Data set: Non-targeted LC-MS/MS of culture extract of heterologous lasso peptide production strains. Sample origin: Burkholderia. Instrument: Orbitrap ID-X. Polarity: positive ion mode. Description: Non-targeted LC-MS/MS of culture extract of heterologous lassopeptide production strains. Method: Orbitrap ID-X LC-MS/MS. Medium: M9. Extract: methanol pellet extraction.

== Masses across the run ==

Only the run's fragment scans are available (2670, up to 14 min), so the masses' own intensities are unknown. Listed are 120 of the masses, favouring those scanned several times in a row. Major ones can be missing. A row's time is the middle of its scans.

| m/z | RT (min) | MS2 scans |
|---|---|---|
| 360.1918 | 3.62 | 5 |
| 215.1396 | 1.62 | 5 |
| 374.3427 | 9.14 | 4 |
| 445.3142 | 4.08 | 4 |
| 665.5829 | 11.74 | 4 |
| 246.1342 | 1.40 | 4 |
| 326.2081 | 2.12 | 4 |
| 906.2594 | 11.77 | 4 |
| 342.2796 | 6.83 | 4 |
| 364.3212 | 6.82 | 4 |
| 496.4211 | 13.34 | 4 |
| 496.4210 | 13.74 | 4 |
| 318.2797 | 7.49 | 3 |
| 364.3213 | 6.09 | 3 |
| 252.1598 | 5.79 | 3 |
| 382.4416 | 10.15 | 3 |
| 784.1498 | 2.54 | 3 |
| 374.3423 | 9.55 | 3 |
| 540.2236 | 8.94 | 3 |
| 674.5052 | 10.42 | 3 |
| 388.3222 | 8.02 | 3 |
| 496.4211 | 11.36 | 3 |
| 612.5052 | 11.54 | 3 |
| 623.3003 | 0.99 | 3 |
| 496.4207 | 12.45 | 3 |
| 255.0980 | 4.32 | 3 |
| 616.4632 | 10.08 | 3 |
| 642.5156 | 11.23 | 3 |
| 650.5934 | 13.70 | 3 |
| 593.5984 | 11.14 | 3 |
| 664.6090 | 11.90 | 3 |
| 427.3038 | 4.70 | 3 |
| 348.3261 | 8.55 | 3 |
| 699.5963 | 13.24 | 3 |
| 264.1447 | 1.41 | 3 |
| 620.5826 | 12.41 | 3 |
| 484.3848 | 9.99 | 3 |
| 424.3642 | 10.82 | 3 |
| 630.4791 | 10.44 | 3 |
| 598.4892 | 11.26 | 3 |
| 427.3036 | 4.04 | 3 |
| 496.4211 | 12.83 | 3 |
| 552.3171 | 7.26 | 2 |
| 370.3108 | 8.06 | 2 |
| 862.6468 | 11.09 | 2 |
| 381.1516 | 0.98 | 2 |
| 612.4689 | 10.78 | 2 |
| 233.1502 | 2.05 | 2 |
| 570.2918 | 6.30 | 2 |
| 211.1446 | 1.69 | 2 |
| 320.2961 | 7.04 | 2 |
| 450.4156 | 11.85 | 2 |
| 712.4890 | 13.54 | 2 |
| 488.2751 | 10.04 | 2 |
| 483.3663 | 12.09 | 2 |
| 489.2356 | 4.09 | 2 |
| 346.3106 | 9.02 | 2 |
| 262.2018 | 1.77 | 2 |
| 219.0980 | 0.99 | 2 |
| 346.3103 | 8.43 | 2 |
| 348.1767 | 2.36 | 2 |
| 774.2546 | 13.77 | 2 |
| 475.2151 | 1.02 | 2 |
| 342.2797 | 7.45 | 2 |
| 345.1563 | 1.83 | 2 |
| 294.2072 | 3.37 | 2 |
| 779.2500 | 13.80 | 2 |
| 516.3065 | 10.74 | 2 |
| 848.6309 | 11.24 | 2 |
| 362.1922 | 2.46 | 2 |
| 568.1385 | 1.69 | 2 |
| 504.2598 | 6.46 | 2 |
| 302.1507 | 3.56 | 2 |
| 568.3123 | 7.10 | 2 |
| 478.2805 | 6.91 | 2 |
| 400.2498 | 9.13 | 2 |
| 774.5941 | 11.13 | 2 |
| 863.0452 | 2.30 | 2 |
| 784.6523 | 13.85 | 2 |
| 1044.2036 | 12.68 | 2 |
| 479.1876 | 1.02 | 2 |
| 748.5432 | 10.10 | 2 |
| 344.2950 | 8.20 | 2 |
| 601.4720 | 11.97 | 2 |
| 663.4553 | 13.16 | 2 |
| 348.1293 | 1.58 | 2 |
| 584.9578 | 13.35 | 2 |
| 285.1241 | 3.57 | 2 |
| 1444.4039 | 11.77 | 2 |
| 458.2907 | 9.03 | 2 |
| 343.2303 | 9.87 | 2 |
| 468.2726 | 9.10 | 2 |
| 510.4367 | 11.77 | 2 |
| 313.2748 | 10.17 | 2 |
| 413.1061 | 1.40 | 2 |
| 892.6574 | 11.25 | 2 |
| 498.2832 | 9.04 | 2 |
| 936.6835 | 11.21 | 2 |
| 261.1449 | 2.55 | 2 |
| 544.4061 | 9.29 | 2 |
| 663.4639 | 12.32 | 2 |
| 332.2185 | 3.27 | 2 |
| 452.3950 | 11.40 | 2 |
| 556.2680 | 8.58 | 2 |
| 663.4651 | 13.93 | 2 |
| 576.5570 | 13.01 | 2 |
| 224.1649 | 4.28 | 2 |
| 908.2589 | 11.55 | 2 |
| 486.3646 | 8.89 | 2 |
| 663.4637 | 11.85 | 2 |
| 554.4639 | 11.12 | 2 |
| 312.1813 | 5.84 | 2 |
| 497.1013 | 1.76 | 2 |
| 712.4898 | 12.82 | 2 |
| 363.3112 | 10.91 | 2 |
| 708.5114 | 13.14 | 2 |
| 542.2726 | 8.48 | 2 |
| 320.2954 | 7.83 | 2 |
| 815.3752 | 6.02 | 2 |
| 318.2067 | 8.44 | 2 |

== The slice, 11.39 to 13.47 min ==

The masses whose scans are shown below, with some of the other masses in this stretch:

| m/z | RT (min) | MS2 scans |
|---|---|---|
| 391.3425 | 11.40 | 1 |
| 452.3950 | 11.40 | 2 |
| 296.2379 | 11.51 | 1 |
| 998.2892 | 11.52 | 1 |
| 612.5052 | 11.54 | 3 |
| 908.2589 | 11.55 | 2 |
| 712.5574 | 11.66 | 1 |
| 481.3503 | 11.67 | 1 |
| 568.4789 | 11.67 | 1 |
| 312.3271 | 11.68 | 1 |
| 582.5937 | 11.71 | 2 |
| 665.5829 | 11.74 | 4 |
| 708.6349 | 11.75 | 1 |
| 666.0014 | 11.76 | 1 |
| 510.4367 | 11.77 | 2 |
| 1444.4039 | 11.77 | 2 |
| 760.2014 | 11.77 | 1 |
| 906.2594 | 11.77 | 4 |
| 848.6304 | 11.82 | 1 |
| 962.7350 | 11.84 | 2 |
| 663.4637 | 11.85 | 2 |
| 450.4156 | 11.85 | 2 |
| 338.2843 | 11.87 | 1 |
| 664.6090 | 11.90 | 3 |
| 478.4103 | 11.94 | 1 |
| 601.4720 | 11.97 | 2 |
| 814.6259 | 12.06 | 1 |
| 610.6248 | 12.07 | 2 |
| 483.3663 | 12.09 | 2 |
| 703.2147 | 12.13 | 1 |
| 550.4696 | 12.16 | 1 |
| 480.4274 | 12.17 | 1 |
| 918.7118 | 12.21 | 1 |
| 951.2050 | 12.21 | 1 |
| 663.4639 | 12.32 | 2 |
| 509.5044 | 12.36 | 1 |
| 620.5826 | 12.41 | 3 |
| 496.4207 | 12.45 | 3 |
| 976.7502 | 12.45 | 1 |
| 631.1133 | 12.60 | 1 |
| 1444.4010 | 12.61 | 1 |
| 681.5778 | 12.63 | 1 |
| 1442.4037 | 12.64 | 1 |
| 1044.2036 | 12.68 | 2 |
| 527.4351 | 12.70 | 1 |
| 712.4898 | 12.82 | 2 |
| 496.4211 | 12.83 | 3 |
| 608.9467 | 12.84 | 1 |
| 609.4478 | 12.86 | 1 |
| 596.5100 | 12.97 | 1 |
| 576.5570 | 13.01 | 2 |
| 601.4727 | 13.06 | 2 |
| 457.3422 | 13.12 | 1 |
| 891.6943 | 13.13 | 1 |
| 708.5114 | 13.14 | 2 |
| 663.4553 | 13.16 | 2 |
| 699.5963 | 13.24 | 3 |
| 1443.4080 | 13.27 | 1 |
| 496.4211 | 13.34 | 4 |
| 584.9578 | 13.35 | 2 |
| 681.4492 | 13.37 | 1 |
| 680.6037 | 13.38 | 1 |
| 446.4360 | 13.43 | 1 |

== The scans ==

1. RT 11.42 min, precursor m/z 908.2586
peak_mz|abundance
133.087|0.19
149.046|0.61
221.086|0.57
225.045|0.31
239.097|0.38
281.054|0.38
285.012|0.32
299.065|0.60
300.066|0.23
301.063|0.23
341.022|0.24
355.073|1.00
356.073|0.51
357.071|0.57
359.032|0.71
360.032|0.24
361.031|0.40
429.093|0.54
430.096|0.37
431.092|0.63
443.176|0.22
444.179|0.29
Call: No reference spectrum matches. Formula: undetermined. Small ions: 149.046 C6H5N4O+.

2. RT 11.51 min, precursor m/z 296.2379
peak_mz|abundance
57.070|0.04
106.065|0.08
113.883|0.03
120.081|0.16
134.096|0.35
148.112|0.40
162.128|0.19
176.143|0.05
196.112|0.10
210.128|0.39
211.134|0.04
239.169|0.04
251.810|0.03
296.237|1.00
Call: Ion C21H30N+, likely [M+H]+ of C21H29N; structure open.
Peak assignments: 57.070 C4H9+; 106.065 C7H8N+; 120.081 C8H10N+; 134.096 C9H12N+; 148.112 C10H14N+; 162.128 C11H16N+; 176.143 C12H18N+; 196.112 C14H14N+; 210.128 C15H16N+ (C6H14 lost); 296.237 C21H30N+ (precursor)

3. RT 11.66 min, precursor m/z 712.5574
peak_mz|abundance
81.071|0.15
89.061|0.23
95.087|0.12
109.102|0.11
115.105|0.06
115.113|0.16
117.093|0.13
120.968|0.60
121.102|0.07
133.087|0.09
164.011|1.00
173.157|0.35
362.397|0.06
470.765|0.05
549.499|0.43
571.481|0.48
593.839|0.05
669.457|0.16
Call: Tentative composition C37H78NO11+. Another ion of the same compound would help confirm this.

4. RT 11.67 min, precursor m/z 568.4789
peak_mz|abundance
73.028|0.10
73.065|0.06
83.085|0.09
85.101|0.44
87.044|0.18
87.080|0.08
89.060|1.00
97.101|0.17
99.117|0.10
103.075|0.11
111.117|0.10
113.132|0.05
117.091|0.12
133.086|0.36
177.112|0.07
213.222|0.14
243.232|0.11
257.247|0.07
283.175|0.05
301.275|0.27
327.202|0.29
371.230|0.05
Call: Ion formula C30H66NO8+; adduct and structure open. Likely class: Organooxygen compounds.
Peak assignments: 73.028 C3H5O2+; 73.065 C4H9O+; 83.085 C6H11+; 85.101 C6H13+; 87.044 C4H7O2+; 87.080 C5H11O+; 97.101 C7H13+; 99.117 C7H15+; 103.075 C5H11O2+; 111.117 C8H15+; 113.132 C8H17+; 117.091 C6H13O2+; 213.222 C14H29O+; 243.232 C15H31O2+; 257.247 C16H33O2+; 283.175 C12H27O7+; 301.275 C21H35N+•; 327.202 C14H31O8+

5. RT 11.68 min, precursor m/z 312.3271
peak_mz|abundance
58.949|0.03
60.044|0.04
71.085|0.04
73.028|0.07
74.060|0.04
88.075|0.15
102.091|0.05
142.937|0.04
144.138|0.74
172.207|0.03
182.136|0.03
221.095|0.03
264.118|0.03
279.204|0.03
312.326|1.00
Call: Ion C20H42NO+, likely [M+H]+ of C20H41NO; structure open. Likely class: Fatty Acyls.
Peak assignments: 60.044 C2H6NO+; 71.085 C5H11+; 74.060 C3H8NO+; 88.075 C4H10NO+; 102.091 C5H12NO+; 144.138 C8H18NO+; 312.326 C20H42NO+ (precursor)
Structure candidates for C20H41NO [M+H]+, most likely first: N-dodecyloctanamide, CCCCCCCCCCCCNC(=O)CCCCCCC 0.47; none of these 0.53

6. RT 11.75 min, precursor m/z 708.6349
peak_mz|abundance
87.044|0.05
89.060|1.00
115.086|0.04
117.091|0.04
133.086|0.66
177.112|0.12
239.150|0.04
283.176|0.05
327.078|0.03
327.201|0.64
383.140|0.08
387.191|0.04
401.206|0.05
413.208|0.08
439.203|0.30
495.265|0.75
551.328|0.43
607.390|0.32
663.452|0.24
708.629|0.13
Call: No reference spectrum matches. Formula: undetermined. Small ions: 133.086 C6H13O3+, 89.060 C4H9O2+, 87.044 C4H7O2+. Possible markers: 133.086 (polyethylene glycol unit), 89.060 (polyethylene glycol unit).

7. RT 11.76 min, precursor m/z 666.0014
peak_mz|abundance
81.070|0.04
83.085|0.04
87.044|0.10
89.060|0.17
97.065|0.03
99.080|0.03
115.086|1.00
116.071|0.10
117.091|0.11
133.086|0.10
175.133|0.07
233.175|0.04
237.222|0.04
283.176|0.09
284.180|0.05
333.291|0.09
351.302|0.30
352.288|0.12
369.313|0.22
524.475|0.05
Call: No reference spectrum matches. Formula: undetermined. Small ions: 133.086 C6H13O3+, 117.091 C6H13O2+, 116.071 C5H10NO2+, 115.086 C5H11N2O+, 89.060 C4H9O2+, 87.044 C4H7O2+. Possible markers: 89.060 (polyethylene glycol unit).

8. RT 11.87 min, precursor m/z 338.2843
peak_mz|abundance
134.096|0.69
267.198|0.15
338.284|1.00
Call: Ion formula C24H36N+; adduct and structure open. Likely class: Benzene and substituted derivatives.
Peak assignments: 134.096 C9H12N+; 267.198 C19H25N+•; 338.284 C24H36N+ (precursor)

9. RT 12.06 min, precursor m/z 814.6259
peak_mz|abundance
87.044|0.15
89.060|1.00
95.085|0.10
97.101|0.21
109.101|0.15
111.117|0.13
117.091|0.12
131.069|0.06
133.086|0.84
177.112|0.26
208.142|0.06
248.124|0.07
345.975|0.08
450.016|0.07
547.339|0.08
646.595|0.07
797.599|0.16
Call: Ion C42H88NO13+, likely [M+NH4]+ of C42H84O13; structure open. Likely class: Organooxygen compounds.
Peak assignments: 87.044 C4H7O2+; 89.060 C4H9O2+; 95.085 C7H11+; 97.101 C7H13+; 109.101 C8H13+; 111.117 C8H15+; 117.091 C6H13O2+; 131.069 C6H11O3+; 133.086 C6H13O3+; 177.112 C8H17O4+; 797.599 C42H85O13+ (NH3 lost)
Structure candidates for C42H84O13 [M+NH4]+, most likely first: CCCCCCCCC=CCCCCCCCCOCCOCCOCCOCCOCCOCCOCCOCCOCCOCCOCCOCCO (in silico) 0.14; none of these 0.86

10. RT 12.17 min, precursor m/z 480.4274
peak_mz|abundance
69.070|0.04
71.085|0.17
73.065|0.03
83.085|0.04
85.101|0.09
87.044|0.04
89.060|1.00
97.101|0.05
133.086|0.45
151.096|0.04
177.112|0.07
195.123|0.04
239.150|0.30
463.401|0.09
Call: Ion C26H58NO6+, likely [M+NH4]+ of C26H54O6; structure open. Likely class: Organooxygen compounds.
Peak assignments: 71.085 C5H11+; 85.101 C6H13+; 97.101 C7H13+; 151.096 C6H15O4+; 195.123 C8H19O5+; 239.150 C10H23O6+; 463.401 C26H55O6+ (NH3 lost)
Structure candidates for C26H54O6 [M+NH4]+, most likely first: 2-[2-[2-[2-(2-hexadecoxyethoxy)ethoxy]ethoxy]ethoxy]ethanol, CCCCCCCCCCCCCCCCOCCOCCOCCOCCOCCO 0.48; none of these 0.52

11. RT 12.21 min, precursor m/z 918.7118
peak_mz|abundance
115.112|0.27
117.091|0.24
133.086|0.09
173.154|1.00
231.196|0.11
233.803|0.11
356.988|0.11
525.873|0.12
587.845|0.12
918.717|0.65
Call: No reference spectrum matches. Formula: undetermined. Small ions: 173.154 C10H21O2+, 133.086 C6H13O3+, 117.091 C6H13O2+, 115.112 C7H15O+.

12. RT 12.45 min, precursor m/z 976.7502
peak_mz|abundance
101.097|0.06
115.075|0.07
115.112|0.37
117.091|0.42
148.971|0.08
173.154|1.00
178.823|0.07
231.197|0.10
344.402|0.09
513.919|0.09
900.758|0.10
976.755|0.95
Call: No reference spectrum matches. Formula: undetermined. Small ions: 173.154 C10H21O2+, 117.091 C6H13O2+, 115.112 C7H15O+, 101.097 C6H13O+.

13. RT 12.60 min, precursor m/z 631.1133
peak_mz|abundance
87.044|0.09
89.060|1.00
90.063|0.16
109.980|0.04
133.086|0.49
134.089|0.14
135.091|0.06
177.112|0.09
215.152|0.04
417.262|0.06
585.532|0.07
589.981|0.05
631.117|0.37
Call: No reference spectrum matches. Formula: undetermined. Small ions: 133.086 C6H13O3+, 89.060 C4H9O2+, 87.044 C4H7O2+. Possible markers: 133.086 (polyethylene glycol unit), 89.060 (polyethylene glycol unit).

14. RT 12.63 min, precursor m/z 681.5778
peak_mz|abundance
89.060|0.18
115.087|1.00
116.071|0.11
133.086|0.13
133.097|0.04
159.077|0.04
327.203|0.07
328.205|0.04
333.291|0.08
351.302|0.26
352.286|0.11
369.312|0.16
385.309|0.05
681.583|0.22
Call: [M+H]+ of C40H76N2O6; a weak lead is CCCCCCCCCCCCCC(CC(=O)NC(CCCN)C(=O)O)OC(=O)CC(O)CCCCCCCC1CC1CCCCCC or something close to it. Likely class: Carboxylic acids and derivatives.
Peak assignments: 115.087 C5H11N2O+; 116.071 C5H10NO2+; 159.077 C6H11N2O3+; 333.291 C21H37N2O+; 351.302 C21H39N2O2+; 352.286 C21H38NO3+; 369.312 C21H41N2O3+; 681.583 C40H77N2O6+ (precursor)
Structure candidates for C40H76N2O6 [M+H]+, most likely first: CCCCCCCCCCCCCC(CC(=O)NC(CCCN)C(=O)O)OC(=O)CC(O)CCCCCCCC1CC1CCCCCC 0.23; CCCCCCCCCCCCCC(CC(=O)NC(CCCN)C(=O)O)OC(=O)C(O)CCCCCCCCC1CC1CCCCCC 0.22; none of these 0.55

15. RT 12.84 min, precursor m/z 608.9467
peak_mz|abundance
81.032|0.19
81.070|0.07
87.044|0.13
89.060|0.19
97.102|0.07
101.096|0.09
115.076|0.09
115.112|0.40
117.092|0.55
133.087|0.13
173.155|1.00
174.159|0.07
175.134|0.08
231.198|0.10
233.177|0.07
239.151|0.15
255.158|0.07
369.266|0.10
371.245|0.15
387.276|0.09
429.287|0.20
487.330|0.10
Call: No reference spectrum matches. Formula: undetermined. Small ions: 89.060 C4H9O2+, 87.044 C4H7O2+, 81.070 C6H9+. Possible markers: 89.060 (polyethylene glycol unit).

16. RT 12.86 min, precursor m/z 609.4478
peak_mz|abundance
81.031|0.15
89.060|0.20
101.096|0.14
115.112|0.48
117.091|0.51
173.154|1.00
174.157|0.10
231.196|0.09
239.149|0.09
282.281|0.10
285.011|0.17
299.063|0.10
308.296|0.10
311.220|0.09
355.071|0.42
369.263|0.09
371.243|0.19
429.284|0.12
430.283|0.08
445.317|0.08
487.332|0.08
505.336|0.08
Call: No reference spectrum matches. Formula: undetermined. Small ions: 173.154 C10H21O2+, 117.091 C6H13O2+, 115.112 C7H15O+, 101.096 C6H13O+, 89.060 C4H9O2+. Possible markers: 89.060 (polyethylene glycol unit).

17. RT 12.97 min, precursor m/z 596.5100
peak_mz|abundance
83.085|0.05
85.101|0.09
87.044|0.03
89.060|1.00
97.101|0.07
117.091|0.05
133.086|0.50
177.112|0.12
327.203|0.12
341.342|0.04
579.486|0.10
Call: Ion C32H70NO8+, likely [M+NH4]+ of C32H66O8; structure open. Likely class: Organooxygen compounds.
Peak assignments: 83.085 C6H11+; 85.101 C6H13+; 97.101 C7H13+; 117.091 C6H13O2+
Structure candidates for C32H66O8 [M+NH4]+, most likely first: CCCCCCCCCCCCCCCCCCOCCOCCOCCOCCOCCOCCOCCO 0.51; none of these 0.49

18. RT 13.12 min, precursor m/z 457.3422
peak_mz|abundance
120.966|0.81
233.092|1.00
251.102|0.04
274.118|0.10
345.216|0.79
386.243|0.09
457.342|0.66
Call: [M+Na]+ of C24H51O4P, probably Tris(2-ethylhexyl)phosphate, CCCCC(CC)COP(=O)(OCC(CC)CCCC)OCC(CC)CCCC. Likely class: Organic phosphoric acids and derivatives.
Peak assignments: 233.092 C8H19NaO4P+; 345.216 C16H35NaO4P+; 457.342 C24H51NaO4P+ (precursor)
Structure candidates for C24H51O4P [M+Na]+, most likely first: Tris(2-ethylhexyl)phosphate, CCCCC(CC)COP(=O)(OCC(CC)CCCC)OCC(CC)CCCC 0.85; trioctyl phosphate, CCCCCCCCOP(=O)(OCCCCCCCC)OCCCCCCCC 0.05; none of these 0.10

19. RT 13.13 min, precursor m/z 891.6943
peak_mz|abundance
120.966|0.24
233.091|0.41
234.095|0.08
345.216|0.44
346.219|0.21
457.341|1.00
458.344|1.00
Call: Appears at about the same time as scan 18, and together they fit one molecule, C24H51O4P, as [M+Na]+ there and [2M+Na]+ here. So this ion is probably C48H102NaO8P2+.
Peak assignments: 233.091 C8H19NaO4P+; 345.216 C16H35NaO4P+; 457.341 C24H51NaO4P+

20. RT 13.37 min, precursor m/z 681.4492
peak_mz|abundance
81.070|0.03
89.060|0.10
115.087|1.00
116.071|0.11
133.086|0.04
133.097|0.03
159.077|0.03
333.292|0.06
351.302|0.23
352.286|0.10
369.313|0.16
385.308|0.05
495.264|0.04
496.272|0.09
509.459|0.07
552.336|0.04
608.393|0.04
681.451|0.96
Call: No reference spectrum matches. Formula: undetermined. Small ions: 116.071 C5H10NO2+, 115.087 C5H11N2O+, 89.060 C4H9O2+.

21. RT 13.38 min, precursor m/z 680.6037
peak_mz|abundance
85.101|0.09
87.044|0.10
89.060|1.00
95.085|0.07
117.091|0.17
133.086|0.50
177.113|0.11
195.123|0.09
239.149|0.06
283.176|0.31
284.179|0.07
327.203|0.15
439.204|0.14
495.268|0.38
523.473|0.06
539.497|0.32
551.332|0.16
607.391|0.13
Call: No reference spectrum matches. Formula: undetermined. Small ions: 133.086 C6H13O3+, 117.091 C6H13O2+, 95.085 C7H11+, 89.060 C4H9O2+, 87.044 C4H7O2+, 85.101 C6H13+. Possible markers: 133.086 (polyethylene glycol unit), 89.060 (polyethylene glycol unit).

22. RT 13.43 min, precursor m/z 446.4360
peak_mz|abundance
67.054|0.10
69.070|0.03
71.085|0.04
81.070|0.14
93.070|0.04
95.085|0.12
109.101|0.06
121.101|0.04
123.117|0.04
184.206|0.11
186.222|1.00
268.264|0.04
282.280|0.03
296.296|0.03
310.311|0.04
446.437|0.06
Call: Ion formula C30H56NO+; adduct and structure open.
Peak assignments: 67.054 C5H7+; 71.085 C5H11+; 81.070 C6H9+; 95.085 C7H11+; 109.101 C8H13+; 121.101 C9H13+; 123.117 C9H15+; 184.206 C12H26N+; 186.222 C12H28N+; 446.437 C30H56NO+ (precursor)

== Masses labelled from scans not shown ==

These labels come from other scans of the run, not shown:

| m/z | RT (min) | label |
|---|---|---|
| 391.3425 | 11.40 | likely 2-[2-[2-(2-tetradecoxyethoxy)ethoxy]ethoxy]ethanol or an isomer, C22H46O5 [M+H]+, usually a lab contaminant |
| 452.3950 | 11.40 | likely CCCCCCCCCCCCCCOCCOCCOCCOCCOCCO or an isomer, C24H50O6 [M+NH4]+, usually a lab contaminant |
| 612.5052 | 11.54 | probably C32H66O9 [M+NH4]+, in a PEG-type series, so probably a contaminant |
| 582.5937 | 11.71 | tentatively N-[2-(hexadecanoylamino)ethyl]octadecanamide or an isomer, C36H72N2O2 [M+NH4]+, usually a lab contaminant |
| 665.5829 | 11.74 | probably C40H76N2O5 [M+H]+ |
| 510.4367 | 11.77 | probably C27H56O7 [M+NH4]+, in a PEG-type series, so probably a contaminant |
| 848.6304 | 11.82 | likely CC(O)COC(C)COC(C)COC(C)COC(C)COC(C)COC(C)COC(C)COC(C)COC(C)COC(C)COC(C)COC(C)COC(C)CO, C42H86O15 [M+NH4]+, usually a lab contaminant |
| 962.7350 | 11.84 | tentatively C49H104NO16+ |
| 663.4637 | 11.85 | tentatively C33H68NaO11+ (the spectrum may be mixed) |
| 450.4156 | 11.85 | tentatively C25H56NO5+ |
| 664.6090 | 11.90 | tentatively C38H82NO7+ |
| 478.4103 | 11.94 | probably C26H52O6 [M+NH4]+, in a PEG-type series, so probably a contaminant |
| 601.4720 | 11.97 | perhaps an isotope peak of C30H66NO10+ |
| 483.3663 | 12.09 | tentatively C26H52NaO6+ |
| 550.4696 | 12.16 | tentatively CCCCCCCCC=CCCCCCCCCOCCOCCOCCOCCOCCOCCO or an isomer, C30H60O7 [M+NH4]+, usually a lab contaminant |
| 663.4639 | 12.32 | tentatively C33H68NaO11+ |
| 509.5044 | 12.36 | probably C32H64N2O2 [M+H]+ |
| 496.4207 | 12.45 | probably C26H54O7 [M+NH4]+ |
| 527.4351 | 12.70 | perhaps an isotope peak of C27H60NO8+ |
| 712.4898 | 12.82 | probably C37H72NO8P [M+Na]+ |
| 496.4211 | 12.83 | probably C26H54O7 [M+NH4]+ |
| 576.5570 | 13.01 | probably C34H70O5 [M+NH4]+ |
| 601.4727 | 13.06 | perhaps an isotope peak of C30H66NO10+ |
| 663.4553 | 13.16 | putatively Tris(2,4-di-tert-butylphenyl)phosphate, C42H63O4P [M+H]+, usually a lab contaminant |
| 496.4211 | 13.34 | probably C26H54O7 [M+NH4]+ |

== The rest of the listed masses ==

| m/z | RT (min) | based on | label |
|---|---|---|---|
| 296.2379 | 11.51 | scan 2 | probably C21H29N [M+H]+ |
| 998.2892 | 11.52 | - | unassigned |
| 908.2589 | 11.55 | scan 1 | unassigned |
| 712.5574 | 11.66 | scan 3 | tentatively C37H78NO11+ |
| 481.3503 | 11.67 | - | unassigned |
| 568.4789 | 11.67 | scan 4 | C30H66NO8+, in a PEG-type series, so probably a contaminant |
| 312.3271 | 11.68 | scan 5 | probably C20H41NO [M+H]+ |
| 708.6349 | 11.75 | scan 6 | unassigned |
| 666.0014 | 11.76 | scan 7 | unassigned |
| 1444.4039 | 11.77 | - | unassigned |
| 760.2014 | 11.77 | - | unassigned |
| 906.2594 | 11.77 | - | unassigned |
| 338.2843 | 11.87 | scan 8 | C24H36N+ |
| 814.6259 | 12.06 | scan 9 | probably C42H84O13 [M+NH4]+ |
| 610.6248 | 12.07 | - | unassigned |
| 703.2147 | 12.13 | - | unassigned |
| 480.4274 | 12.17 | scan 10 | probably C26H54O6 [M+NH4]+, in a PEG-type series, so probably a contaminant |
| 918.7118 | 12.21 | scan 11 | unassigned |
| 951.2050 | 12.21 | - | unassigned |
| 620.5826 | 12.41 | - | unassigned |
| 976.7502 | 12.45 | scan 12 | unassigned |
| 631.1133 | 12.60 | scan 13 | unassigned |
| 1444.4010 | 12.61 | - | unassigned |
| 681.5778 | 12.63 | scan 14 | tentatively CCCCCCCCCCCCCC(CC(=O)NC(CCCN)C(=O)O)OC(=O)CC(O)CCCCCCCC1CC1CCCCCC or an isomer, C40H76N2O6 [M+H]+ |
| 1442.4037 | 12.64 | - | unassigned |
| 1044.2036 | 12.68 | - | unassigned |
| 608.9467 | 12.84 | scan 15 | unassigned |
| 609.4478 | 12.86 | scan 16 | unassigned |
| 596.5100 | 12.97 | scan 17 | probably C32H66O8 [M+NH4]+ |
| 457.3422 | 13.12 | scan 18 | likely Tris(2-ethylhexyl)phosphate, C24H51O4P [M+Na]+, usually a lab contaminant |
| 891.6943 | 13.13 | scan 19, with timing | probably [2M+Na]+ of the molecule that gives 457.3422 (likely Tris(2-ethylhexyl)phosphate), usually a lab contaminant |
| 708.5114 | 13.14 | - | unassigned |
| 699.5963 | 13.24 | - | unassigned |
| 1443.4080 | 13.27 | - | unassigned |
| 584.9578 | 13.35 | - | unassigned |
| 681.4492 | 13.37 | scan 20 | unassigned |
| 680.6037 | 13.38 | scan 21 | unassigned |
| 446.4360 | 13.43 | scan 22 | C30H56NO+ |

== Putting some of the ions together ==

- At 13.12 min, 2 masses probably come from one molecule, likely Tris(2-ethylhexyl)phosphate (C24H51O4P), usually a lab contaminant: 457.3422 [M+Na]+ and 891.6943 [2M+Na]+.